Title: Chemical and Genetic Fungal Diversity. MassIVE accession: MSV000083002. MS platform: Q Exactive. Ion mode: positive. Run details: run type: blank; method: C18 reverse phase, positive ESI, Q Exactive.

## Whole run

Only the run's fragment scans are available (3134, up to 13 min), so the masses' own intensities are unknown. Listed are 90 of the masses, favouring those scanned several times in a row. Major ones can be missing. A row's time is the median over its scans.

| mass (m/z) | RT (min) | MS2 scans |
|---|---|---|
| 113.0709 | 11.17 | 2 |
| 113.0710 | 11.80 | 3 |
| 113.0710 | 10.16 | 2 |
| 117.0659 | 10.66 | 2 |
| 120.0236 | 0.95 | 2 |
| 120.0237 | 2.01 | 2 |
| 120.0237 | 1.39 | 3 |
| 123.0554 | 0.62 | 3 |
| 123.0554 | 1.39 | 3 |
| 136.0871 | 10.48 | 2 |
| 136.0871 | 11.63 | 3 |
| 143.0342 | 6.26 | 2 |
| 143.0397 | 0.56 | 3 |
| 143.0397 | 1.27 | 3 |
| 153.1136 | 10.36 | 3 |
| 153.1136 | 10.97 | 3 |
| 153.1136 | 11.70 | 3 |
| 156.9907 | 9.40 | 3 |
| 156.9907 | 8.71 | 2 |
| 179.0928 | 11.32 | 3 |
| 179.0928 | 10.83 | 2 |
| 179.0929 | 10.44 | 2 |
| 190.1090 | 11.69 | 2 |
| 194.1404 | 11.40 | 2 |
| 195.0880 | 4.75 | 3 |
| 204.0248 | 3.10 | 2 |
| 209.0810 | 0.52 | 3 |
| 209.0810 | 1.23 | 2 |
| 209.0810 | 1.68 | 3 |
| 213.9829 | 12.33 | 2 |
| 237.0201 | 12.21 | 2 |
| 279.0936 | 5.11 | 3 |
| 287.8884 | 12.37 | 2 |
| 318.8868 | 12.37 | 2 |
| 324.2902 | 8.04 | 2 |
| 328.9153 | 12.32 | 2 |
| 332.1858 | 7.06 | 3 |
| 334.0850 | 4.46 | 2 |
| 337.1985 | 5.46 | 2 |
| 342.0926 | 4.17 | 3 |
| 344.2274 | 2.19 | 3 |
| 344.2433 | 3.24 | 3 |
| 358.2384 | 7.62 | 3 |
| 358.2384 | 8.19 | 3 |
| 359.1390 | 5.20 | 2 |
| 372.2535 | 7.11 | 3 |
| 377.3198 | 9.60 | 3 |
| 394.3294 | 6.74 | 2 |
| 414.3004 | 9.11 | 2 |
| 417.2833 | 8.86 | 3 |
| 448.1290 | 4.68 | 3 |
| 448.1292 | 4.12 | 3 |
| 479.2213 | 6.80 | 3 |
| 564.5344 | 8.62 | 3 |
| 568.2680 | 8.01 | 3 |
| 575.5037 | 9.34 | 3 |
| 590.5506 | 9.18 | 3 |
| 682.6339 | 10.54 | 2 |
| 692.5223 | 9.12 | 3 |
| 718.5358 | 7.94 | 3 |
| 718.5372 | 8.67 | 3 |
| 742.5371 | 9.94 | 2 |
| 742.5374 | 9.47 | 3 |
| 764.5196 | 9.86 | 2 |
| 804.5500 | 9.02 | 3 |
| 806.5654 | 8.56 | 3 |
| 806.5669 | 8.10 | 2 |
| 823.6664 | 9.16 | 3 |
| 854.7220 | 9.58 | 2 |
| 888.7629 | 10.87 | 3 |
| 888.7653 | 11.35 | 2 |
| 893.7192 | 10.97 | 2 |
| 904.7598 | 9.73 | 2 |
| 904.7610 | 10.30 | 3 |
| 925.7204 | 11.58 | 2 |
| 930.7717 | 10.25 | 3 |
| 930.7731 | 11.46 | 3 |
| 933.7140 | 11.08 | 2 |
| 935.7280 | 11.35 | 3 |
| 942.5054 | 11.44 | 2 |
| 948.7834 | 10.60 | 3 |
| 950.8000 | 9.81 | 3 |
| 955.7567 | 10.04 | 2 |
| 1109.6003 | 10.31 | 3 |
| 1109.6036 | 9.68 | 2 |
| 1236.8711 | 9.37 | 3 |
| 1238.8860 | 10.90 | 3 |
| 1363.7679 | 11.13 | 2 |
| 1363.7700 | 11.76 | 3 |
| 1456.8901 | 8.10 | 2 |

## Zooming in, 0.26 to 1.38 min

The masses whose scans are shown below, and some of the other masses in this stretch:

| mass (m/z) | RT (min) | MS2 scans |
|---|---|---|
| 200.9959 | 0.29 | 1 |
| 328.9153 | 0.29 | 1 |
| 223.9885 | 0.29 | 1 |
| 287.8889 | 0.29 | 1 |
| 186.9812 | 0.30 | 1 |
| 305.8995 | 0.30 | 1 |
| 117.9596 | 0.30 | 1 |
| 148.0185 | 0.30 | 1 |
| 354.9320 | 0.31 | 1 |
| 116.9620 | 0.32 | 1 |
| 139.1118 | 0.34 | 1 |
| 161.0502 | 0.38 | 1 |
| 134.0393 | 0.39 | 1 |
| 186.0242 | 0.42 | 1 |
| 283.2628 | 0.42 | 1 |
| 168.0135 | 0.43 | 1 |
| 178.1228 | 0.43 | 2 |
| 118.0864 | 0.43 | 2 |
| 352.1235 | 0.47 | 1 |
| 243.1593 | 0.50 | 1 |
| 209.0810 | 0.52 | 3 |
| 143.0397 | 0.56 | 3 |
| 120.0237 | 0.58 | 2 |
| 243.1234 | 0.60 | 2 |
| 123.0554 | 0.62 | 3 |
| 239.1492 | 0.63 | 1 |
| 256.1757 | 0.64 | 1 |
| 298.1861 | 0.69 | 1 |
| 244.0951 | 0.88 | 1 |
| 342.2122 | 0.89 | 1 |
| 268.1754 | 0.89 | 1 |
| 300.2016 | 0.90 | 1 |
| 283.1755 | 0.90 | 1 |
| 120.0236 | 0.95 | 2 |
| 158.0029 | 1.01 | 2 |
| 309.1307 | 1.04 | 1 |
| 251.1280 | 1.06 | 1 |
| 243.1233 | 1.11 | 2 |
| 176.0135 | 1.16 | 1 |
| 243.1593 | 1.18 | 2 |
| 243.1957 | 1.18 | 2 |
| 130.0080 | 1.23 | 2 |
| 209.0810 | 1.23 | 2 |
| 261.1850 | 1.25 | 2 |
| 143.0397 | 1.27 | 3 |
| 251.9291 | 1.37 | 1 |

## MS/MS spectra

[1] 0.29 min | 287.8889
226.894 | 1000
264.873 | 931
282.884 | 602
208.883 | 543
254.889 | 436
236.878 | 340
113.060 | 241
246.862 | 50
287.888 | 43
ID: Reads as inorganic or metal-containing ion. Confidence 0.80.

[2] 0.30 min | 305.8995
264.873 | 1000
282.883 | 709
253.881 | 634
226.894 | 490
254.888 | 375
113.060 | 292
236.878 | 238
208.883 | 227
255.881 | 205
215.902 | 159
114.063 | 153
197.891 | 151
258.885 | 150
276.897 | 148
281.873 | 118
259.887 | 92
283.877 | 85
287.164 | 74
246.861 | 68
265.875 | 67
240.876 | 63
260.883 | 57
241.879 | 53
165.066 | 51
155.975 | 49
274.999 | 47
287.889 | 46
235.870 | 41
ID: Reads as inorganic or metal-containing ion. Confidence 0.80.

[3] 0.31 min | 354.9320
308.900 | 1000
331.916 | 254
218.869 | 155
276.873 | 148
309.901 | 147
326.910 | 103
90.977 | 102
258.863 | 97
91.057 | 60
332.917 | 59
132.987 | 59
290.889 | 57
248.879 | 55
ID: Reads as inorganic or metal-containing ion. Confidence 0.80.

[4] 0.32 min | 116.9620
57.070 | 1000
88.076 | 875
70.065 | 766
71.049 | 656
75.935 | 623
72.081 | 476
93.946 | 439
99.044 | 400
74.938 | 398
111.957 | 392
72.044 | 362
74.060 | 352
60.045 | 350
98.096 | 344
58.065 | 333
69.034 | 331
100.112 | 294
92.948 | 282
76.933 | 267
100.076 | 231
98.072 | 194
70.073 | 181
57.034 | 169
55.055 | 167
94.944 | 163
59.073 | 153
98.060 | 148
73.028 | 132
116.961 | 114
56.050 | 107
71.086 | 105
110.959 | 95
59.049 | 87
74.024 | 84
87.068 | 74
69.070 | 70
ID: Not annotated.

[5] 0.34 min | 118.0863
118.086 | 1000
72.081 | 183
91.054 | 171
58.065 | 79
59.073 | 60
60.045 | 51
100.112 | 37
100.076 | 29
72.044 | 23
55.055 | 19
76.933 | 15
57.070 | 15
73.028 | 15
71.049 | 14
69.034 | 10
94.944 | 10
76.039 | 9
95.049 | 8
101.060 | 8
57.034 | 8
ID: The ion is C5H12NO2+. Confidence 1.00.
Fragment ions: 55.055 C4H7+ (loss of CH5NO2); 57.034 C3H5O+ (loss of C2H7NO); 57.070 C4H9+ (loss of CH3NO2); 58.065 C3H8N+ (loss of C2H4O2); 60.045 C2H6NO+ (loss of C3H6O); 69.034 C4H5O+; 71.049 C4H7O+ (loss of CH5NO); 72.044 C3H6NO+ (loss of C2H6O); 72.081 C4H10N+ (loss of CH2O2); 73.028 C3H5O2+ (loss of C2H7N); 76.039 C2H6NO2+ (loss of C3H6); 100.076 C5H10NO+ (loss of H2O); 101.060 C5H9O2+ (loss of NH3); 118.086 C5H12NO2+ (precursor)

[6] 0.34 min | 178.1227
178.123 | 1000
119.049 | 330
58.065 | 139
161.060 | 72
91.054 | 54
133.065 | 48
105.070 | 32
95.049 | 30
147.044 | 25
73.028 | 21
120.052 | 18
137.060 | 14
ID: The ion is C11H16NO+. Confidence 0.96.
Chance of each structure for C11H16NO [M]+: (2-formylphenyl)methyl-trimethylazanium, C[N+](C)(C)Cc1ccccc1C=O: 0.13; trimethyl(phenacyl)azanium, C[N+](C)(C)CC(=O)c1ccccc1: 0.04; (3-formylphenyl)methyl-trimethylazanium, C[N+](C)(C)Cc1cccc(C=O)c1: 0.03; something else: 0.80
Fragment ions: 58.065 C3H8N+; 91.054 C7H7+ (loss of C4H9NO); 95.049 C6H7O+ (loss of C5H9N); 105.070 C8H9+ (loss of C3H7NO); 119.049 C8H7O+ (loss of C3H9N); 133.065 C9H9O+ (loss of C2H7N); 178.123 C11H16NO+ (precursor)

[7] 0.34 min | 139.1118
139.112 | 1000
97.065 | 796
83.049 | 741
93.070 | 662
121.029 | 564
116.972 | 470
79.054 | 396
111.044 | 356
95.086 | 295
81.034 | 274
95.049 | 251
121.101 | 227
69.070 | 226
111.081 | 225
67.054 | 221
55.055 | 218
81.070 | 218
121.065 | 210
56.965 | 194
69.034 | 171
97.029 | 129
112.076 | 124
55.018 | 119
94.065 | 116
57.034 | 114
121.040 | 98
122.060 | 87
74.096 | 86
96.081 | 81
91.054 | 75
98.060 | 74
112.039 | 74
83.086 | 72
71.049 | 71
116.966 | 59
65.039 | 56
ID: The ion is C9H15O+. Confidence 1.00.
Fragment ions: 55.018 C3H3O+ (loss of C6H12); 55.055 C4H7+ (loss of C5H8O); 57.034 C3H5O+ (loss of C6H10); 65.039 C5H5+ (loss of C4H10O); 67.054 C5H7+ (loss of C4H8O); 69.034 C4H5O+ (loss of C5H10); 69.070 C5H9+ (loss of C4H6O); 71.049 C4H7O+ (loss of C5H8); 79.054 C6H7+ (loss of C3H8O); 81.034 C5H5O+ (loss of C4H10); 81.070 C6H9+ (loss of C3H6O); 83.049 C5H7O+ (loss of C4H8); 83.086 C6H11+ (loss of C3H4O); 91.054 C7H7+; 93.070 C7H9+ (loss of C2H6O); 95.049 C6H7O+ (loss of C3H8); 95.086 C7H11+ (loss of C2H4O); 97.065 C6H9O+ (loss of C3H6); 111.081 C7H11O+ (loss of C2H4); 121.101 C9H13+ (loss of H2O); 139.112 C9H15O+ (precursor)

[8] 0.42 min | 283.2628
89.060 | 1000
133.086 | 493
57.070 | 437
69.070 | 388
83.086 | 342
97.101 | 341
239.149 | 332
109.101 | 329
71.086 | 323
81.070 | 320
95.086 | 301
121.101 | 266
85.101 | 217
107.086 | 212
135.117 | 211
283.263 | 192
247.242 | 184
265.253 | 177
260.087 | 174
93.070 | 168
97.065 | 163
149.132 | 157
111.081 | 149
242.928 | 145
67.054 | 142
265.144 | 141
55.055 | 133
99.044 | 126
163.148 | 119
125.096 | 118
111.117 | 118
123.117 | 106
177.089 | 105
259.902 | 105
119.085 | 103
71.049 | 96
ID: The ion is C18H35O2+. Confidence 1.00.
Fragment ions: 55.055 C4H7+; 57.070 C4H9+; 67.054 C5H7+; 69.070 C5H9+; 71.049 C4H7O+; 71.086 C5H11+; 81.070 C6H9+; 83.086 C6H11+; 85.101 C6H13+; 93.070 C7H9+; 95.086 C7H11+; 97.065 C6H9O+; 97.101 C7H13+; 99.044 C5H7O2+; 107.086 C8H11+; 109.101 C8H13+; 111.081 C7H11O+; 111.117 C8H15+; 119.085 C9H11+; 121.101 C9H13+; 123.117 C9H15+; 125.096 C8H13O+; 135.117 C10H15+; 149.132 C11H17+; 247.242 C18H31+ (loss of 2 H2O); 265.253 C18H33O+ (loss of H2O); 283.263 C18H35O2+ (precursor)

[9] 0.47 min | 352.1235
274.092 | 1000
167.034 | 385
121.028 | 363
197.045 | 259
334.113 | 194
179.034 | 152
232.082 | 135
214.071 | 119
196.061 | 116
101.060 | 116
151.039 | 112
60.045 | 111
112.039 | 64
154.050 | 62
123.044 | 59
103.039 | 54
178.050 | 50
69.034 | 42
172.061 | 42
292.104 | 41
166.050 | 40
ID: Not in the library, but it fragments like N-acetylneuraminate (CC(O)=NC1C(O)CC(O)(C(=O)O)OC1C(O)C(O)CO) offset by +42.0106 = +C2H2O. Ion C13H22NO10+, neutral C13H21NO10. The link is tentative.
Fragment ions: 60.045 C2H6NO+; 103.039 C4H7O3+; 112.039 C5H6NO2+; 121.028 C7H5O2+; 123.044 C7H7O2+; 151.039 C8H7O3+; 154.050 C7H8NO3+; 166.050 C8H8NO3+; 167.034 C8H7O4+; 172.061 C7H10NO4+; 178.050 C9H8NO3+; 179.034 C9H7O4+; 214.071 C9H12NO5+; 232.082 C9H14NO6+; 274.092 C11H16NO7+ (loss of C2H6O3); 292.104 C11H18NO8+ (loss of C2H4O2); 334.113 C13H20NO9+ (loss of H2O)

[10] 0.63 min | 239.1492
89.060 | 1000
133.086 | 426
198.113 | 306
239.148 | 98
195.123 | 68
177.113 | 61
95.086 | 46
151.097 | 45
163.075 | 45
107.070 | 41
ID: The ion is C10H23O6+. May be an in-source fragment. Confidence 0.99.
Fragment ions: 89.060 C4H9O2+; 95.086 C7H11+; 107.070 C4H11O3+; 133.086 C6H13O3+; 151.097 C6H15O4+ (loss of C4H8O2); 177.113 C8H17O4+ (loss of C2H6O2); 195.123 C8H19O5+ (loss of C2H4O); 239.148 C10H23O6+ (precursor)

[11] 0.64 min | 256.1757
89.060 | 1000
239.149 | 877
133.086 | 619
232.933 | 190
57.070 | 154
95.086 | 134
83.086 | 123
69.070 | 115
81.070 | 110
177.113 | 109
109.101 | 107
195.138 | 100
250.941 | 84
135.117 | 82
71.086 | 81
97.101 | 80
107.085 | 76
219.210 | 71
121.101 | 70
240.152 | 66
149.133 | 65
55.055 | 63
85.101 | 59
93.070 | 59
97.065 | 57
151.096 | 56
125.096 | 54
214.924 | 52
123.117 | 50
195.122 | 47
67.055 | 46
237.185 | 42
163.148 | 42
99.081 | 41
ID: [M+NH4]+ of C10H22O6, probably pentaethylene glycol, OCCOCCOCCOCCOCCO. Confidence 0.77. Likely class: Organooxygen compounds.
Chance of each structure for C10H22O6 [M+NH4]+: pentaethylene glycol, OCCOCCOCCOCCOCCO: 0.77; something else: 0.23
Fragment ions: 55.055 C4H7+; 57.070 C4H9+; 67.055 C5H7+; 69.070 C5H9+; 71.086 C5H11+; 81.070 C6H9+; 83.086 C6H11+; 85.101 C6H13+; 89.060 C4H9O2+ (piece *CCOCCO); 93.070 C7H9+; 95.086 C7H11+; 97.065 C6H9O+; 97.101 C7H13+; 99.081 C6H11O+; 107.085 C8H11+; 109.101 C8H13+; 121.101 C9H13+; 123.117 C9H15+; 125.096 C8H13O+; 133.086 C6H13O3+ (piece *CCOCCOCCO); 151.096 C6H15O4+ (piece *OCCOCCOCCO); 177.113 C8H17O4+ (piece *CCOCCOCCOCCO); 195.122 C8H19O5+ (piece *OCCOCCOCCOCCO); 239.149 C10H23O6+ (loss of NH3)

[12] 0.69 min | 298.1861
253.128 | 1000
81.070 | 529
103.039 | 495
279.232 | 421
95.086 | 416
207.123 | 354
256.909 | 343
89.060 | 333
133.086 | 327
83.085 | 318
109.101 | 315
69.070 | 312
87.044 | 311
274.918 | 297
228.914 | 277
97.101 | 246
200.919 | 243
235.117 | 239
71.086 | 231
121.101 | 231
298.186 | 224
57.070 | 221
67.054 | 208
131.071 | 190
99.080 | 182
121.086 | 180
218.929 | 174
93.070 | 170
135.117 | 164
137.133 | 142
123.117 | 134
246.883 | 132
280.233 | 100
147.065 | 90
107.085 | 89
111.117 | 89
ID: Tentative composition C12H28NO7+. Confidence 0.53.
Fragment ions: 57.070 C4H9+; 67.054 C5H7+; 69.070 C5H9+; 71.086 C5H11+; 81.070 C6H9+; 83.085 C6H11+; 87.044 C4H7O2+; 89.060 C4H9O2+; 93.070 C7H9+; 95.086 C7H11+; 97.101 C7H13+; 99.080 C6H11O+; 103.039 C4H7O3+; 107.085 C8H11+; 109.101 C8H13+; 111.117 C8H15+; 121.086 C5H13O3+; 121.101 C9H13+; 123.117 C9H15+; 131.071 C6H11O3+; 133.086 C6H13O3+; 135.117 C10H15+; 137.133 C10H17+; 147.065 C6H11O4+; 207.123 C9H19O5+ (loss of C3H9NO2); 235.117 C10H19O6+; 253.128 C10H21O7+ (loss of C2H7N); 298.186 C12H28NO7+ (precursor)

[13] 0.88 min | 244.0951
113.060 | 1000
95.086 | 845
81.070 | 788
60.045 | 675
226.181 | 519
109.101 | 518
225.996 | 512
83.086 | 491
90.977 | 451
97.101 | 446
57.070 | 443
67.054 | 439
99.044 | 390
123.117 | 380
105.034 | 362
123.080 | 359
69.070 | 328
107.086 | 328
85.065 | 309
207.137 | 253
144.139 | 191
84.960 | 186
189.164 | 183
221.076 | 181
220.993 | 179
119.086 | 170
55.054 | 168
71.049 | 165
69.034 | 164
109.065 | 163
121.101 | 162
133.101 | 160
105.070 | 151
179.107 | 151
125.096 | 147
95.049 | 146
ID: The ion is C12H15NNaO3+. Another ion of the same compound would help confirm this. Confidence 0.92.
Fragment ions: 55.054 C4H7+; 57.070 C4H9+; 60.045 C2H6NO+; 67.054 C5H7+; 69.034 C4H5O+; 69.070 C5H9+; 71.049 C4H7O+; 81.070 C6H9+; 83.086 C6H11+; 85.065 C5H9O+; 95.049 C6H7O+; 95.086 C7H11+; 97.101 C7H13+; 99.044 C5H7O2+; 105.034 C7H5O+; 105.070 C8H9+; 107.086 C8H11+; 109.065 C7H9O+; 109.101 C8H13+; 113.060 C6H9O2+; 119.086 C9H11+; 121.101 C9H13+; 123.080 C8H11O+; 123.117 C9H15+; 125.096 C8H13O+; 133.101 C10H13+; 179.107 C11H15O2+ (loss of CNNaO)

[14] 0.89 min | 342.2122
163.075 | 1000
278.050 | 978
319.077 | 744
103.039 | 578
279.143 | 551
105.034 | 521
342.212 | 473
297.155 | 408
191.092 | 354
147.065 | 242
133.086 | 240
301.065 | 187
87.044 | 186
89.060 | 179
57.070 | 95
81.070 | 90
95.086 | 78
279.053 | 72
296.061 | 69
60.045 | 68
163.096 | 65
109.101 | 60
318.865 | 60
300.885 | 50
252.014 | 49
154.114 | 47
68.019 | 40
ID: Tentative composition C14H32NO8+. This spectrum alone may not be enough to confirm it. Confidence 0.61.
Fragment ions: 57.070 C4H9+; 81.070 C6H9+; 87.044 C4H7O2+; 89.060 C4H9O2+; 95.086 C7H11+; 103.039 C4H7O3+; 105.034 C7H5O+; 109.101 C8H13+; 133.086 C6H13O3+; 147.065 C6H11O4+; 163.075 C10H11O2+; 163.096 C7H15O4+; 297.155 C12H25O8+ (loss of C2H7N); 342.212 C14H32NO8+ (precursor)

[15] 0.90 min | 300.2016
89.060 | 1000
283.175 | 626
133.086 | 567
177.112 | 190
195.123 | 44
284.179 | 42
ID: Best structure, with high confidence: Hexaethylene glycol, OCCOCCOCCOCCOCCOCCO (C12H26O7, [M+NH4]+). Confidence 0.94. Likely class: Organooxygen compounds.
Chance of each structure for C12H26O7 [M+NH4]+: Hexaethylene glycol, OCCOCCOCCOCCOCCOCCO: 0.94; something else: 0.06
Fragment ions: 89.060 C4H9O2+ (piece *CCOCCO); 133.086 C6H13O3+ (piece *CCOCCOCCO); 195.123 C8H19O5+ (piece *OCCOCCOCCOCCO); 283.175 C12H27O7+ (loss of NH3)

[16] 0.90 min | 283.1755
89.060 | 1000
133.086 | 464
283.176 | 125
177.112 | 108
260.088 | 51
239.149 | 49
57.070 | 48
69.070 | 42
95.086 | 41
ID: Elutes with scan 15, and together they fit one molecule, C12H26O7, as [M+NH4]+ there and [M+H]+ here. Formula C12H26O7, ion [M+H]+. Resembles Hexaethylene glycol (OCCOCCOCCOCCOCCOCCO) but not peak for peak; possibly an isomer.
Fragment ions: 89.060 C4H9O2+; 133.086 C6H13O3+; 177.112 C8H17O4+; 239.149 C10H23O6+ (loss of C2H4O); 283.176 C12H27O7+ (precursor)

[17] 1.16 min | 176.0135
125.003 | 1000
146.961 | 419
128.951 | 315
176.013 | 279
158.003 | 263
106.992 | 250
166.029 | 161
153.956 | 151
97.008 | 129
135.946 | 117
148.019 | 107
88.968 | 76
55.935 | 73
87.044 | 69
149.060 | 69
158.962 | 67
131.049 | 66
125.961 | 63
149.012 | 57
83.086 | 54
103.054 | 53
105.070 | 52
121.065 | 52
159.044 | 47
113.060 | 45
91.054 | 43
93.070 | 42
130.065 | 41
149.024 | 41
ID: Neutral losses: H2O to 158.003, CO to 148.019.

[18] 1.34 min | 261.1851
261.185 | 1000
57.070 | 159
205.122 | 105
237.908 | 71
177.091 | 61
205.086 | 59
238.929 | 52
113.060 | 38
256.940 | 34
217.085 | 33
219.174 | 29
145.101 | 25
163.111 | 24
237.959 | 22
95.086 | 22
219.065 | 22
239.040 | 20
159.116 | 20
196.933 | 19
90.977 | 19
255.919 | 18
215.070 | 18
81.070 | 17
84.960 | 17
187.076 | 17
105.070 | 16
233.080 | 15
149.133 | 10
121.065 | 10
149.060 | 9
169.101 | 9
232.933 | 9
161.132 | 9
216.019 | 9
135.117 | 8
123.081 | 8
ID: The ion is C17H25O2+. Confidence 0.93.
Fragment ions: 57.070 C4H9+; 81.070 C6H9+; 95.086 C7H11+; 105.070 C8H9+; 113.060 C6H9O2+; 121.065 C8H9O+; 123.081 C8H11O+; 135.117 C10H15+; 145.101 C11H13+; 149.060 C9H9O2+; 149.133 C11H17+; 159.116 C12H15+; 161.132 C12H17+; 163.111 C11H15O+ (loss of C6H10O); 177.091 C11H13O2+ (loss of C6H12); 205.122 C13H17O2+ (loss of C4H8); 219.174 C15H23O+ (loss of C2H2O); 261.185 C17H25O2+ (precursor)

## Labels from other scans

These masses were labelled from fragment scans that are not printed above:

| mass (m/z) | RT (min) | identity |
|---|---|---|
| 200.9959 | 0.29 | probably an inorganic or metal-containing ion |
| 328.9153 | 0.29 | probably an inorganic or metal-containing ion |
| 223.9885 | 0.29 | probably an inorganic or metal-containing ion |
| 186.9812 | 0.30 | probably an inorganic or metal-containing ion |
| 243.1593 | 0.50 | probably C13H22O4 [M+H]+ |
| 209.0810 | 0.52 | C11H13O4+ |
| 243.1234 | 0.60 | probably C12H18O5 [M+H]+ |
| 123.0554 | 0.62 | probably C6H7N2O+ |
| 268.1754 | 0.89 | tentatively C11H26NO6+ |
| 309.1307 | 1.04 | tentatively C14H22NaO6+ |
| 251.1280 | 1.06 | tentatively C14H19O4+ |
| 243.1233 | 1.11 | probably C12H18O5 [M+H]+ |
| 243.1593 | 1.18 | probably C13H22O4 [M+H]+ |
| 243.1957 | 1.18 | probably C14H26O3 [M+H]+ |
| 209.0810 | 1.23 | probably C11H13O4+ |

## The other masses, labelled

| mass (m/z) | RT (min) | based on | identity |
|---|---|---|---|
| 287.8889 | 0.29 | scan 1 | probably an inorganic or metal-containing ion |
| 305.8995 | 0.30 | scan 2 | probably an inorganic or metal-containing ion |
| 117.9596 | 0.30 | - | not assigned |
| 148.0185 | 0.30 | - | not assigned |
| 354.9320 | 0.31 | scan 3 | probably an inorganic or metal-containing ion |
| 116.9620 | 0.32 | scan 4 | not assigned |
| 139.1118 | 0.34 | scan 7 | C9H15O+ |
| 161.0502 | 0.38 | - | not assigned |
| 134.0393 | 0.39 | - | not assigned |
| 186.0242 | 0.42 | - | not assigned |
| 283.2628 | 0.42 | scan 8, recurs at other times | C18H35O2+ (perhaps background, or a peak's tail) |
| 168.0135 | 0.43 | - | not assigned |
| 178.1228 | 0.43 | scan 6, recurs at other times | C11H16NO+ (perhaps background, or a peak's tail) |
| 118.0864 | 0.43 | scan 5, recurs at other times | C5H12NO2+ (perhaps background, or a peak's tail) |
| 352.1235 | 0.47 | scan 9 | C13H22NO10+ |
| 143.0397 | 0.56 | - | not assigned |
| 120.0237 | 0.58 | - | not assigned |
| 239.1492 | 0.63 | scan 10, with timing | probably [M+H]+ of the molecule that gives 256.1757 (likely pentaethylene glycol), usually a lab contaminant |
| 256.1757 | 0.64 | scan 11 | likely pentaethylene glycol, C10H22O6 [M+NH4]+, usually a lab contaminant |
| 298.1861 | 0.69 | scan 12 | tentatively C12H28NO7+ |
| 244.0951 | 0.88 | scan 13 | probably C12H15NNaO3+ |
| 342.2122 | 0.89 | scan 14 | tentatively C14H32NO8+ |
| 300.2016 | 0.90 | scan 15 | Hexaethylene glycol, C12H26O7 [M+NH4]+, usually a lab contaminant |
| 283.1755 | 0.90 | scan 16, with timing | probably [M+H]+ of the molecule that gives 300.2016 (Hexaethylene glycol), usually a lab contaminant |
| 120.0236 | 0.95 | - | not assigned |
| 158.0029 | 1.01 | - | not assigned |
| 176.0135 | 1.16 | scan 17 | not assigned |
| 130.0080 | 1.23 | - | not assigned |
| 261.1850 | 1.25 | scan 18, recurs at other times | C17H25O2+ (perhaps background, or a peak's tail) |
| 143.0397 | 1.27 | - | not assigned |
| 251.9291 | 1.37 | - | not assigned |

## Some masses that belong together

- At 0.64 min, 2 masses probably come from one molecule, likely pentaethylene glycol (C10H22O6), usually a lab contaminant: 256.1757 [M+NH4]+ and 239.1492 [M+H]+.
- At 0.90 min, 2 masses probably come from one molecule, Hexaethylene glycol (C12H26O7), usually a lab contaminant: 300.2016 [M+NH4]+ and 283.1755 [M+H]+.